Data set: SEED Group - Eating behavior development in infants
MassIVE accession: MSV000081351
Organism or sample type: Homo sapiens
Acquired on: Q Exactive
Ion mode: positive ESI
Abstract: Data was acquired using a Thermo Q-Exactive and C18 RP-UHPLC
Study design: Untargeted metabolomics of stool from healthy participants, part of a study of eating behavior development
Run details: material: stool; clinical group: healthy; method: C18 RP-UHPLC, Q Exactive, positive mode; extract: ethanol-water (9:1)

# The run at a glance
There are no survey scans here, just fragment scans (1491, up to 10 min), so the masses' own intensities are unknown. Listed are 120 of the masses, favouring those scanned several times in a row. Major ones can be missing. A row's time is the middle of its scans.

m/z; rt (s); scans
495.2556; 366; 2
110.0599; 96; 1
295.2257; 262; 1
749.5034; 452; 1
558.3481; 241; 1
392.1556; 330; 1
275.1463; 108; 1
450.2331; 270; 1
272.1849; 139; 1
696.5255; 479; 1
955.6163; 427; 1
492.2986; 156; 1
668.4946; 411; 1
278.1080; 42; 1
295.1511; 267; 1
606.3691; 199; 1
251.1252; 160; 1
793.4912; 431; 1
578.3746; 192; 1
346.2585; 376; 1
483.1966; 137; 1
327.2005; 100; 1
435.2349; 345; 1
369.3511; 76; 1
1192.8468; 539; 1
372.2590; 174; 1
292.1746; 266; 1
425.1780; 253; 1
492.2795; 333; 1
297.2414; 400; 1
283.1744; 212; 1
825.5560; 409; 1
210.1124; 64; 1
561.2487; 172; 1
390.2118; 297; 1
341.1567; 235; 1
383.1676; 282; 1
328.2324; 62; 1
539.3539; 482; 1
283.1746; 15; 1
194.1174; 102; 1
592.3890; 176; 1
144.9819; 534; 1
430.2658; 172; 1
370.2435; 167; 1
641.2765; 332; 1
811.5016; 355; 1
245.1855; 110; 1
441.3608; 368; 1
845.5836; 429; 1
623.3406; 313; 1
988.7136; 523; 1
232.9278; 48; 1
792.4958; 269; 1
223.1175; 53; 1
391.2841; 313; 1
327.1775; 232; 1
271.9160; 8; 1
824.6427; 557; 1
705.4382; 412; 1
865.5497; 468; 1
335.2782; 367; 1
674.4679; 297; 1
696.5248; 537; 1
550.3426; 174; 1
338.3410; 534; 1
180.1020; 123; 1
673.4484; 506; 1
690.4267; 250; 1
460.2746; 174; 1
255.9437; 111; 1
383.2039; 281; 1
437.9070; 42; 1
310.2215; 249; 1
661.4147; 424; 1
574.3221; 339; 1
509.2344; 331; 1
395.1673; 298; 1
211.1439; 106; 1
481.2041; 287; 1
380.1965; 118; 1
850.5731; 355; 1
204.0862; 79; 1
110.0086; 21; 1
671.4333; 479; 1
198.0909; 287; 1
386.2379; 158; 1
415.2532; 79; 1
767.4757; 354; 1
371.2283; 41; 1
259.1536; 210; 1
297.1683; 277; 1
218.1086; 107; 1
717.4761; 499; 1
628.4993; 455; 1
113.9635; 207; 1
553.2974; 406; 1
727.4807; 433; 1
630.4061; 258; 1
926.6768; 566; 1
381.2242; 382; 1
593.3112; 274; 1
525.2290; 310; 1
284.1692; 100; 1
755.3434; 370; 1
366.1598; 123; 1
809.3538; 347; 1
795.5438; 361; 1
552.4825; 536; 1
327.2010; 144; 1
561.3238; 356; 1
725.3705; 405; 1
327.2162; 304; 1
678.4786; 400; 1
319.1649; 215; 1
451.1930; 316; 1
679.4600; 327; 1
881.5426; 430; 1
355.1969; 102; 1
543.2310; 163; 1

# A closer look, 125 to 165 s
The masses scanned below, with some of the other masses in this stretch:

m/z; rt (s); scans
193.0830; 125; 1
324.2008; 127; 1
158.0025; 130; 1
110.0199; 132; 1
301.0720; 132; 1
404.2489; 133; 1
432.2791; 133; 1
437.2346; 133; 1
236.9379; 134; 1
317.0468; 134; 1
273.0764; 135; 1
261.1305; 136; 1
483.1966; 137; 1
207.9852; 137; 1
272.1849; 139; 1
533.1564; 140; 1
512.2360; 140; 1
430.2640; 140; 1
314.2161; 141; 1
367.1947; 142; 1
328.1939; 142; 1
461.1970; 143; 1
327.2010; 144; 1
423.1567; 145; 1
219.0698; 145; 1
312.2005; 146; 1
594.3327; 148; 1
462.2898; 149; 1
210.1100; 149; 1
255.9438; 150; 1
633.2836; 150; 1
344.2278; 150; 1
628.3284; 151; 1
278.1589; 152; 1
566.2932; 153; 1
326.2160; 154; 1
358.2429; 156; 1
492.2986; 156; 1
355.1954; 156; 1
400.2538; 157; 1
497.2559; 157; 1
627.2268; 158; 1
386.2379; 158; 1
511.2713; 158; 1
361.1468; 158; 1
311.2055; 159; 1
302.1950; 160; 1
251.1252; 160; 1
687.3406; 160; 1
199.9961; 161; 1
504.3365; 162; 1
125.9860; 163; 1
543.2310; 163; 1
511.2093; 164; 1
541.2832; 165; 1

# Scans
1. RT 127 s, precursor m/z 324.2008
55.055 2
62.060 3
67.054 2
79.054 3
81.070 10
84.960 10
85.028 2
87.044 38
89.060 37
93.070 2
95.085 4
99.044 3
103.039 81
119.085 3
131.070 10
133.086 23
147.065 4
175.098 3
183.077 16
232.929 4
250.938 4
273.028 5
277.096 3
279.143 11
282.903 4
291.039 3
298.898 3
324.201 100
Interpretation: Ion formula probably C14H30NO7+. Another ion of the same compound would help confirm this. Confidence 0.85.
Assigned peaks: 81.070: C6H9+; 87.044: C4H7O2+; 89.060: C4H9O2+; 95.085: C7H11+; 103.039: C4H7O3+; 131.070: C6H11O3+; 147.065: C6H11O4+; 279.143: C12H23O7+ loss of C2H7N; 324.201: C14H30NO7+ precursor

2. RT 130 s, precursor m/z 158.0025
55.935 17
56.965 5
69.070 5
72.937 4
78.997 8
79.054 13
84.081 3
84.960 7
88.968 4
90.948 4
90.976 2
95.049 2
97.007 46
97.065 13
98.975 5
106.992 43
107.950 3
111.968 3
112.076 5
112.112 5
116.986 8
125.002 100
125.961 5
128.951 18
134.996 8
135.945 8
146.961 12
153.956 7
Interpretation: No confident match or formula.

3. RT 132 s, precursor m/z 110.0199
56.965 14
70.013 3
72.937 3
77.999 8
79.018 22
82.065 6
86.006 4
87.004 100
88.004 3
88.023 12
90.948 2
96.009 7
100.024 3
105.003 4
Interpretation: Reads as inorganic or metal-containing ion. A better scan would help confirm this. Confidence 0.89.

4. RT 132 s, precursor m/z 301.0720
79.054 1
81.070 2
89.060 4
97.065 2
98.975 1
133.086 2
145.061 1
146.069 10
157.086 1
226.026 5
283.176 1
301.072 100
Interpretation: [M+Na]+ of C12H14N4O2S, probably Sulfisomidine, Cc1cc(NS(=O)(=O)c2ccc(N)cc2)nc(C)n1. Confidence 0.80. Class: Benzene and substituted derivatives.
Assigned peaks: 79.054: C6H7+; 81.070: C6H9+; 97.065: C6H9O+; 146.069: C6H9N3Na+; 301.072: C12H14N4NaO2S+ precursor
Structure candidates for C12H14N4O2S [M+Na]+, most likely first: Sulfisomidine, Cc1cc(NS(=O)(=O)c2ccc(N)cc2)nc(C)n1 (0.80); not listed (0.20)

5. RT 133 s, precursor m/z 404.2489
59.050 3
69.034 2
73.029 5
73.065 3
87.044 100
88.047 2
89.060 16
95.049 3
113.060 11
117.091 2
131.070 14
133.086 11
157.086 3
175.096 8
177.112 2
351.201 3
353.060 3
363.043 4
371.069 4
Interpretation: Ion formula probably C16H38NO10+. Another ion of the same compound would help confirm this. Confidence 0.83.
Assigned peaks: 73.029: C3H5O2+; 87.044: C4H7O2+; 89.060: C4H9O2+; 113.060: C6H9O2+; 131.070: C6H11O3+; 175.096: C8H15O4+

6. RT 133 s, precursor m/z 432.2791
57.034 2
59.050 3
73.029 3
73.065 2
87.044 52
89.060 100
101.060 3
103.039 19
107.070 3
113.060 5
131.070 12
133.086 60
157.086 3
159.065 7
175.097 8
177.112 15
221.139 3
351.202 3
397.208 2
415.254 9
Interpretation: [M+NH4]+ of C18H38O10, probably Nonaethylene glycol, OCCOCCOCCOCCOCCOCCOCCOCCOCCO. Confidence 0.85. Class: Organooxygen compounds.
Assigned peaks: 87.044: C4H7O2+; 89.060: C4H9O2+ (*CCOCCO); 103.039: C4H7O3+; 113.060: C6H9O2+; 131.070: C6H11O3+; 159.065: C7H11O4+; 175.097: C8H15O4+; 177.112: C8H17O4+ (*CCOCCOCCOCCO); 415.254: C18H39O10+ loss of NH3
Structure candidates for C18H38O10 [M+NH4]+, most likely first: Nonaethylene glycol, OCCOCCOCCOCCOCCOCCOCCOCCOCCO (0.85); not listed (0.15)

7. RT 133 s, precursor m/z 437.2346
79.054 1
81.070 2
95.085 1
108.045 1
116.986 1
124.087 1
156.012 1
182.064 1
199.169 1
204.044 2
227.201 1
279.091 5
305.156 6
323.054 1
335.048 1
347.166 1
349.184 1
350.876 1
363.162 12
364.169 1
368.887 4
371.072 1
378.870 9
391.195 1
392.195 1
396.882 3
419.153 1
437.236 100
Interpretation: Appears at about the same time as scan 6, and the two masses fit one molecule, C18H38O10, as [M+NH4]+ there and [M+Na]+ here. So this ion is probably C18H38NaO10+.

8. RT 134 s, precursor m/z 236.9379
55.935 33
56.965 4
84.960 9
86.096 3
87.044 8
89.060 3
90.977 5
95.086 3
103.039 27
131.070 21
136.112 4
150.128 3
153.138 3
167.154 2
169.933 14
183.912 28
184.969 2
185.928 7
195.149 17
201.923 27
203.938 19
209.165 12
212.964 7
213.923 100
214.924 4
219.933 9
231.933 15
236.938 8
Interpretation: Reads as inorganic or metal-containing ion. Confidence 0.80.

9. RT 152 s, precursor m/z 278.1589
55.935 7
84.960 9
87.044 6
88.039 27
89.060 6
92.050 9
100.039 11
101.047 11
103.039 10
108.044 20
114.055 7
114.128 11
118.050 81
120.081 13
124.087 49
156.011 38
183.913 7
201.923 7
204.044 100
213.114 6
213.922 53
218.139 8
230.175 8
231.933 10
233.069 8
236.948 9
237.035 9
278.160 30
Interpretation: Low-mass fragments fit 120.081 C8H10N+, 118.050 C4H8NO3+, 114.128 C7H16N+, 114.055 C5H8NO2+, 103.039 C4H7O3+, 100.039 C4H6NO2+, 92.050 C6H6N+, 89.060 C4H9O2+, 88.039 C3H6NO2+, 87.044 C4H7O2+.

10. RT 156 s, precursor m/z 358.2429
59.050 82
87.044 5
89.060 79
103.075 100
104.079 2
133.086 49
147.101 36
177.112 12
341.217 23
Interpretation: [M+NH4]+ of C15H32O8, probably COCCOCCOCCOCCOCCOCCOCCO. Confidence 0.75. Class: Organooxygen compounds.
Assigned peaks: 59.050: C3H7O+; 87.044: C4H7O2+; 89.060: C4H9O2+; 103.075: C5H11O2+ (*CCOCCOC); 147.101: C7H15O3+ (*CCOCCOCCOC); 177.112: C8H17O4+; 341.217: C15H33O8+ loss of NH3
Structure candidates for C15H32O8 [M+NH4]+, most likely first: COCCOCCOCCOCCOCCOCCOCCO (0.75); not listed (0.25)

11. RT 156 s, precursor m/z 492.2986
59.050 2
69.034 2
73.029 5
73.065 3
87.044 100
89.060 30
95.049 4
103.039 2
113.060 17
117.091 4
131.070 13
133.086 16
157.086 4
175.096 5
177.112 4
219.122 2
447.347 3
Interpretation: [M+NH4]+ of C20H42O12; a weak lead is OCCOCCOCCOCCOCCOOCCOCCOCCOCCOCCO or something close to it. Confidence 0.52. Class: Organooxygen compounds.
Assigned peaks: 73.029: C3H5O2+; 87.044: C4H7O2+; 89.060: C4H9O2+; 95.049: C6H7O+; 113.060: C6H9O2+; 131.070: C6H11O3+; 175.096: C8H15O4+
Structure candidates for C20H42O12 [M+NH4]+, most likely first: OCCOCCOCCOCCOCCOOCCOCCOCCOCCOCCO (0.20); not listed (0.80)

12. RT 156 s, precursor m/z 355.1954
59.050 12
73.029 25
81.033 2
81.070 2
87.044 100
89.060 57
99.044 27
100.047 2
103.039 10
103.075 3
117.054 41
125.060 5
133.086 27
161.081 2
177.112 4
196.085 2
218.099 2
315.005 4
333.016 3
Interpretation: Likely formula C15H30O9 ([M+H]+, ion C15H31O9+). Confidence 0.88.
Assigned peaks: 59.050: C3H7O+; 73.029: C3H5O2+; 87.044: C4H7O2+; 89.060: C4H9O2+; 99.044: C5H7O2+; 103.039: C4H7O3+; 117.054: C5H9O3+; 125.060: C7H9O2+; 177.112: C8H17O4+
Structure candidates for C15H30O9 [M+H]+, most likely first: O=C(O)CCOCCOCCOCCOCCOCCOCCO (0.23); COC(=O)COCCOCCOCCOCCOCCOCCO (0.06); not listed (0.71)

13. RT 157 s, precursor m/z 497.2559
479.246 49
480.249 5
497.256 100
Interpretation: Elutes with scan 11, and the two masses fit one molecule, C20H42O12, as [M+NH4]+ there and [M+Na]+ here. [M+Na]+ of C20H42O12; a weak lead is OCCOCCOCCOCCOCCOOCCOCCOCCOCCOCCO or something close to it. Confidence 0.52. Class: Organooxygen compounds. Another ion of the same compound would help confirm this.
Assigned peaks: 479.246: C20H40NaO11+ loss of H2O; 497.256: C20H42NaO12+ precursor

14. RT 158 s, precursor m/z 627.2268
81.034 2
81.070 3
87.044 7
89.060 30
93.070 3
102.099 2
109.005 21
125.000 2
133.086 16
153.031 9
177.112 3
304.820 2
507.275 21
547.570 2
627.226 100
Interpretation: Low-mass fragments fit 93.070 C7H9+, 89.060 C4H9O2+, 87.044 C4H7O2+, 81.070 C6H9+, 81.034 C5H5O+. Possible markers: 89.060 (polyethylene glycol unit).

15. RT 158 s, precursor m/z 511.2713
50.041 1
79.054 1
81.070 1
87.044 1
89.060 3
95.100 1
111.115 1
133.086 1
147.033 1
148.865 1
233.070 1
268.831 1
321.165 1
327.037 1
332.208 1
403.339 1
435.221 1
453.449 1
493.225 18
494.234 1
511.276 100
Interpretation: Composition C21H44NaO12+; not identified further. Another ion of the same compound would help confirm this.

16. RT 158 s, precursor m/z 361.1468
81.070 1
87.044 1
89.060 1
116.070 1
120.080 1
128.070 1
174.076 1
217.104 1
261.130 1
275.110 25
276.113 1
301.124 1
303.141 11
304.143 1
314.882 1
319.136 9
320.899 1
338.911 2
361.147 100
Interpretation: Tentatively CC(=O)OCCOCCOCCOCCOCCOCC(=O)O (C14H26O9, [M+Na]+). Confidence 0.52.
Assigned peaks: 87.044: C4H7O2+; 275.110: C10H20NaO7+ loss of C4H6O2; 301.124: C12H22NaO7+ loss of C2H4O2; 303.141: C12H24NaO7+ loss of C2H2O2; 319.136: C12H24NaO8+ loss of C2H2O; 361.147: C14H26NaO9+ precursor
Structure candidates for C14H26O9 [M+Na]+, most likely first: CC(=O)OCCOCCOCCOCCOCCOCC(=O)O (0.52); not listed (0.48)

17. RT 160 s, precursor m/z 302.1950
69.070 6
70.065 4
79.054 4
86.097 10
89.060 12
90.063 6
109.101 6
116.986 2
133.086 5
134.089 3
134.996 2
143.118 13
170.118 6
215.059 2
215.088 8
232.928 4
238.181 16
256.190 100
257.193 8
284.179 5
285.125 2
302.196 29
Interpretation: Ion formula probably C15H28NO5+. A better scan would help confirm this. Confidence 0.74.
Assigned peaks: 69.070: C5H9+; 70.065: C4H8N+; 86.097: C5H12N+; 89.060: C4H9O2+; 109.101: C8H13+; 170.118: C9H16NO2+; 238.181: C14H24NO2+ loss of CH2O2 + H2O; 256.190: C14H26NO3+ loss of CH2O2; 302.196: C15H28NO5+ precursor

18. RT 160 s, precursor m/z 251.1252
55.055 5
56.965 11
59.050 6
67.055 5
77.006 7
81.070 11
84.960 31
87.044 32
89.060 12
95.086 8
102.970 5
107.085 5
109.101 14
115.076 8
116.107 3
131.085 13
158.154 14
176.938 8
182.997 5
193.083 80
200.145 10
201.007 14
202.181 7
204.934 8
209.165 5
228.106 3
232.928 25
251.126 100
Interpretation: Likely formula C12H20O4 ([M+Na]+, ion C12H20NaO4+). Confidence 0.91.
Assigned peaks: 55.055: C4H7+; 59.050: C3H7O+; 67.055: C5H7+; 81.070: C6H9+; 87.044: C4H7O2+; 89.060: C4H9O2+; 95.086: C7H11+; 107.085: C8H11+; 109.101: C8H13+; 115.076: C6H11O2+; 131.085: C10H11+; 193.083: C9H14NaO3+ loss of C3H6O; 251.126: C12H20NaO4+ precursor

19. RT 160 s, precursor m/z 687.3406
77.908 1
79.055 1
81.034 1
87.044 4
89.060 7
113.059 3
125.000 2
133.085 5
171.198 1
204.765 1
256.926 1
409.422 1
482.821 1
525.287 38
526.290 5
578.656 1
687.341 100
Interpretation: Likely formula C28H56O17 ([M+Na]+, ion C28H56NaO17+). Confidence 0.75.
Assigned peaks: 87.044: C4H7O2+; 89.060: C4H9O2+; 113.059: C6H9O2+; 525.287: C22H46NaO12+; 687.341: C28H56NaO17+ precursor
Structure candidates for C28H56O17 [M+Na]+, most likely first: OCCOCCOCCOCCOCCOCCOCCOCCOCCOCCOCCOC1OC(CO)C(O)C(O)C1O (in silico) (0.18); not listed (0.82)

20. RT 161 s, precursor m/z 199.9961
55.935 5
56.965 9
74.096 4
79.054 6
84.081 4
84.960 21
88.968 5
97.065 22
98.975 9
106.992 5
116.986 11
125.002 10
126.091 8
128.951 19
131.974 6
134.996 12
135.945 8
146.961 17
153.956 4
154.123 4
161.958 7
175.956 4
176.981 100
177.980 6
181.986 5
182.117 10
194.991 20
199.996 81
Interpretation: Reads as inorganic or metal-containing ion. Confidence 0.80.

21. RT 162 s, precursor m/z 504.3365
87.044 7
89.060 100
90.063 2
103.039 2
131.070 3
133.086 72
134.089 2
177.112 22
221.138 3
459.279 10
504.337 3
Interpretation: Tentatively CCOCCOCCOCCOCCOCCOCCOCCOCCOCCOCCO (C22H46O11, [M+NH4]+). Confidence 0.64. Class: Organooxygen compounds.
Assigned peaks: 87.044: C4H7O2+; 89.060: C4H9O2+; 177.112: C8H17O4+; 459.279: C20H43O11+ loss of C2H7N; 504.337: C22H50NO11+ precursor
Structure candidates for C22H46O11 [M+NH4]+, most likely first: CCOCCOCCOCCOCCOCCOCCOCCOCCOCCOCCO (0.64); OCCOCCOCCOCCOCCCCOCCOCCOCCOCCOCCO (0.03); not listed (0.33)

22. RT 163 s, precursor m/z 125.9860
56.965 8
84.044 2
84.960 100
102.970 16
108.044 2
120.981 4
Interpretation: Reads as calcium adduct ion (CaC3H4NO2+). Confidence 0.65.

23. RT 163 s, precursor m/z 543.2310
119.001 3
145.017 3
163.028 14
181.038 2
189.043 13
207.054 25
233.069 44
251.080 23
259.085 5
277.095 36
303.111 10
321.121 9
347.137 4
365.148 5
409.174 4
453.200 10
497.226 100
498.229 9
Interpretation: Ion formula probably C26H36N2NaO9+. Another ion of the same compound would help confirm this. Confidence 0.67.
Assigned peaks: 189.043: C11H6N2Na+; 207.054: C11H8N2NaO+; 251.080: C13H12N2NaO2+; 259.085: C15H12N2NaO+; 277.095: C15H14N2NaO2+; 303.111: C17H16N2NaO2+; 321.121: C17H18N2NaO3+; 365.148: C19H22N2NaO4+; 497.226: C25H34N2NaO7+ loss of CH2O2

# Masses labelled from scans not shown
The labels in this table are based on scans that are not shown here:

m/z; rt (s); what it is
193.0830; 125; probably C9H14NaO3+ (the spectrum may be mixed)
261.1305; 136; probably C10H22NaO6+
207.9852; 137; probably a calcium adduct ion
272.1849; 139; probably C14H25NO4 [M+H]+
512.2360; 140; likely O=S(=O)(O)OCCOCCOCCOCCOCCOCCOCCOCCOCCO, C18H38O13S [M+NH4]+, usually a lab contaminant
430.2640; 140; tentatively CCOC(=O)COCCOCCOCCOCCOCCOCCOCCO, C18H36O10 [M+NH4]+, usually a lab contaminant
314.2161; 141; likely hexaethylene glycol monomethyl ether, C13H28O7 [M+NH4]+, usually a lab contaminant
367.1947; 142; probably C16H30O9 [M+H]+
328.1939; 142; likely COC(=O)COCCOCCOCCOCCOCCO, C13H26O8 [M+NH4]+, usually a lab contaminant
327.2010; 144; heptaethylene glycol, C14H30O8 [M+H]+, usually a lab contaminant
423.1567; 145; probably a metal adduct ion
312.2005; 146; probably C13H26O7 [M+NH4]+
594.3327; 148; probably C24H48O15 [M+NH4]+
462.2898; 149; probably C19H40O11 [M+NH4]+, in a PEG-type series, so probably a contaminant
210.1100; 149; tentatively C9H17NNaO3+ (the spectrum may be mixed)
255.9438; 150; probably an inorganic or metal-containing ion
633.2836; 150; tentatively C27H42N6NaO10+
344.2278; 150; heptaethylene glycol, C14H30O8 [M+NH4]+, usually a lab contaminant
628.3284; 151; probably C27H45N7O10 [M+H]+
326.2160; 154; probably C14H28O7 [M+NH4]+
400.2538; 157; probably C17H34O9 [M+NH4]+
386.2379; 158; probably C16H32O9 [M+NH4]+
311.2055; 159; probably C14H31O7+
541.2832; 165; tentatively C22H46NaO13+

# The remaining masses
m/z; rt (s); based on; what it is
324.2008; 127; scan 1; tentatively C14H30NO7+
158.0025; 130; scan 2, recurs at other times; unknown (perhaps background, or a peak's tail)
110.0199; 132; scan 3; probably an inorganic or metal-containing ion
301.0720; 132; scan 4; likely Sulfisomidine, C12H14N4O2S [M+Na]+, often an added standard
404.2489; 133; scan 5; tentatively C16H38NO10+
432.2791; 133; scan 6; likely Nonaethylene glycol, C18H38O10 [M+NH4]+, usually a lab contaminant
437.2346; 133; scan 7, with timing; probably [M+Na]+ of the molecule that gives 432.2791 (likely Nonaethylene glycol), usually a lab contaminant
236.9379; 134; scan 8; probably an inorganic or metal-containing ion
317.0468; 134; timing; probably [M+K]+ of the molecule that gives 301.0720 (likely Sulfisomidine), often an added standard
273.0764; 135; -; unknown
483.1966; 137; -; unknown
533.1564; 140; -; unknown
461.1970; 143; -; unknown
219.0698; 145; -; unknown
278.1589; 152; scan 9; unknown
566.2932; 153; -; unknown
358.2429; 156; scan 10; likely COCCOCCOCCOCCOCCOCCOCCO, C15H32O8 [M+NH4]+, usually a lab contaminant
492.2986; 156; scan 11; tentatively OCCOCCOCCOCCOCCOOCCOCCOCCOCCOCCO or an isomer, C20H42O12 [M+NH4]+, usually a lab contaminant
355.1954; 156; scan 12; probably C15H30O9 [M+H]+
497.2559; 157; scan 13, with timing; probably [M+Na]+ of the molecule that gives 492.2986 (tentatively OCCOCCOCCOCCOCCOOCCOCCOCCOCCOCCO or an isomer), usually a lab contaminant
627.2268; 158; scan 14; unknown
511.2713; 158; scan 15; probably C21H44NaO12+
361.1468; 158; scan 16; tentatively CC(=O)OCCOCCOCCOCCOCCOCC(=O)O, C14H26O9 [M+Na]+, usually a lab contaminant
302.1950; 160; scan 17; tentatively C15H28NO5+
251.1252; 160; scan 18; probably C12H20O4 [M+Na]+
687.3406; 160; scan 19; probably C28H56O17 [M+Na]+
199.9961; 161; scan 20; probably an inorganic or metal-containing ion
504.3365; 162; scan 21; tentatively CCOCCOCCOCCOCCOCCOCCOCCOCCOCCOCCO, C22H46O11 [M+NH4]+, usually a lab contaminant
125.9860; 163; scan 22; probably a calcium adduct ion
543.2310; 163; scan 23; tentatively C26H36N2NaO9+
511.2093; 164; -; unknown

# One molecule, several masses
- At 132 s, 2 masses probably come from one molecule, likely Sulfisomidine (C12H14N4O2S), often an added standard: 301.0720 [M+Na]+ and 317.0468 [M+K]+.
- At 133 s, 2 masses probably come from one molecule, likely Nonaethylene glycol (C18H38O10), usually a lab contaminant: 432.2791 [M+NH4]+ and 437.2346 [M+Na]+.
- At 156 s, 2 masses probably come from one molecule, tentatively OCCOCCOCCOCCOCCOOCCOCCOCCOCCOCCO or an isomer (C20H42O12), usually a lab contaminant: 492.2986 [M+NH4]+ and 497.2559 [M+Na]+.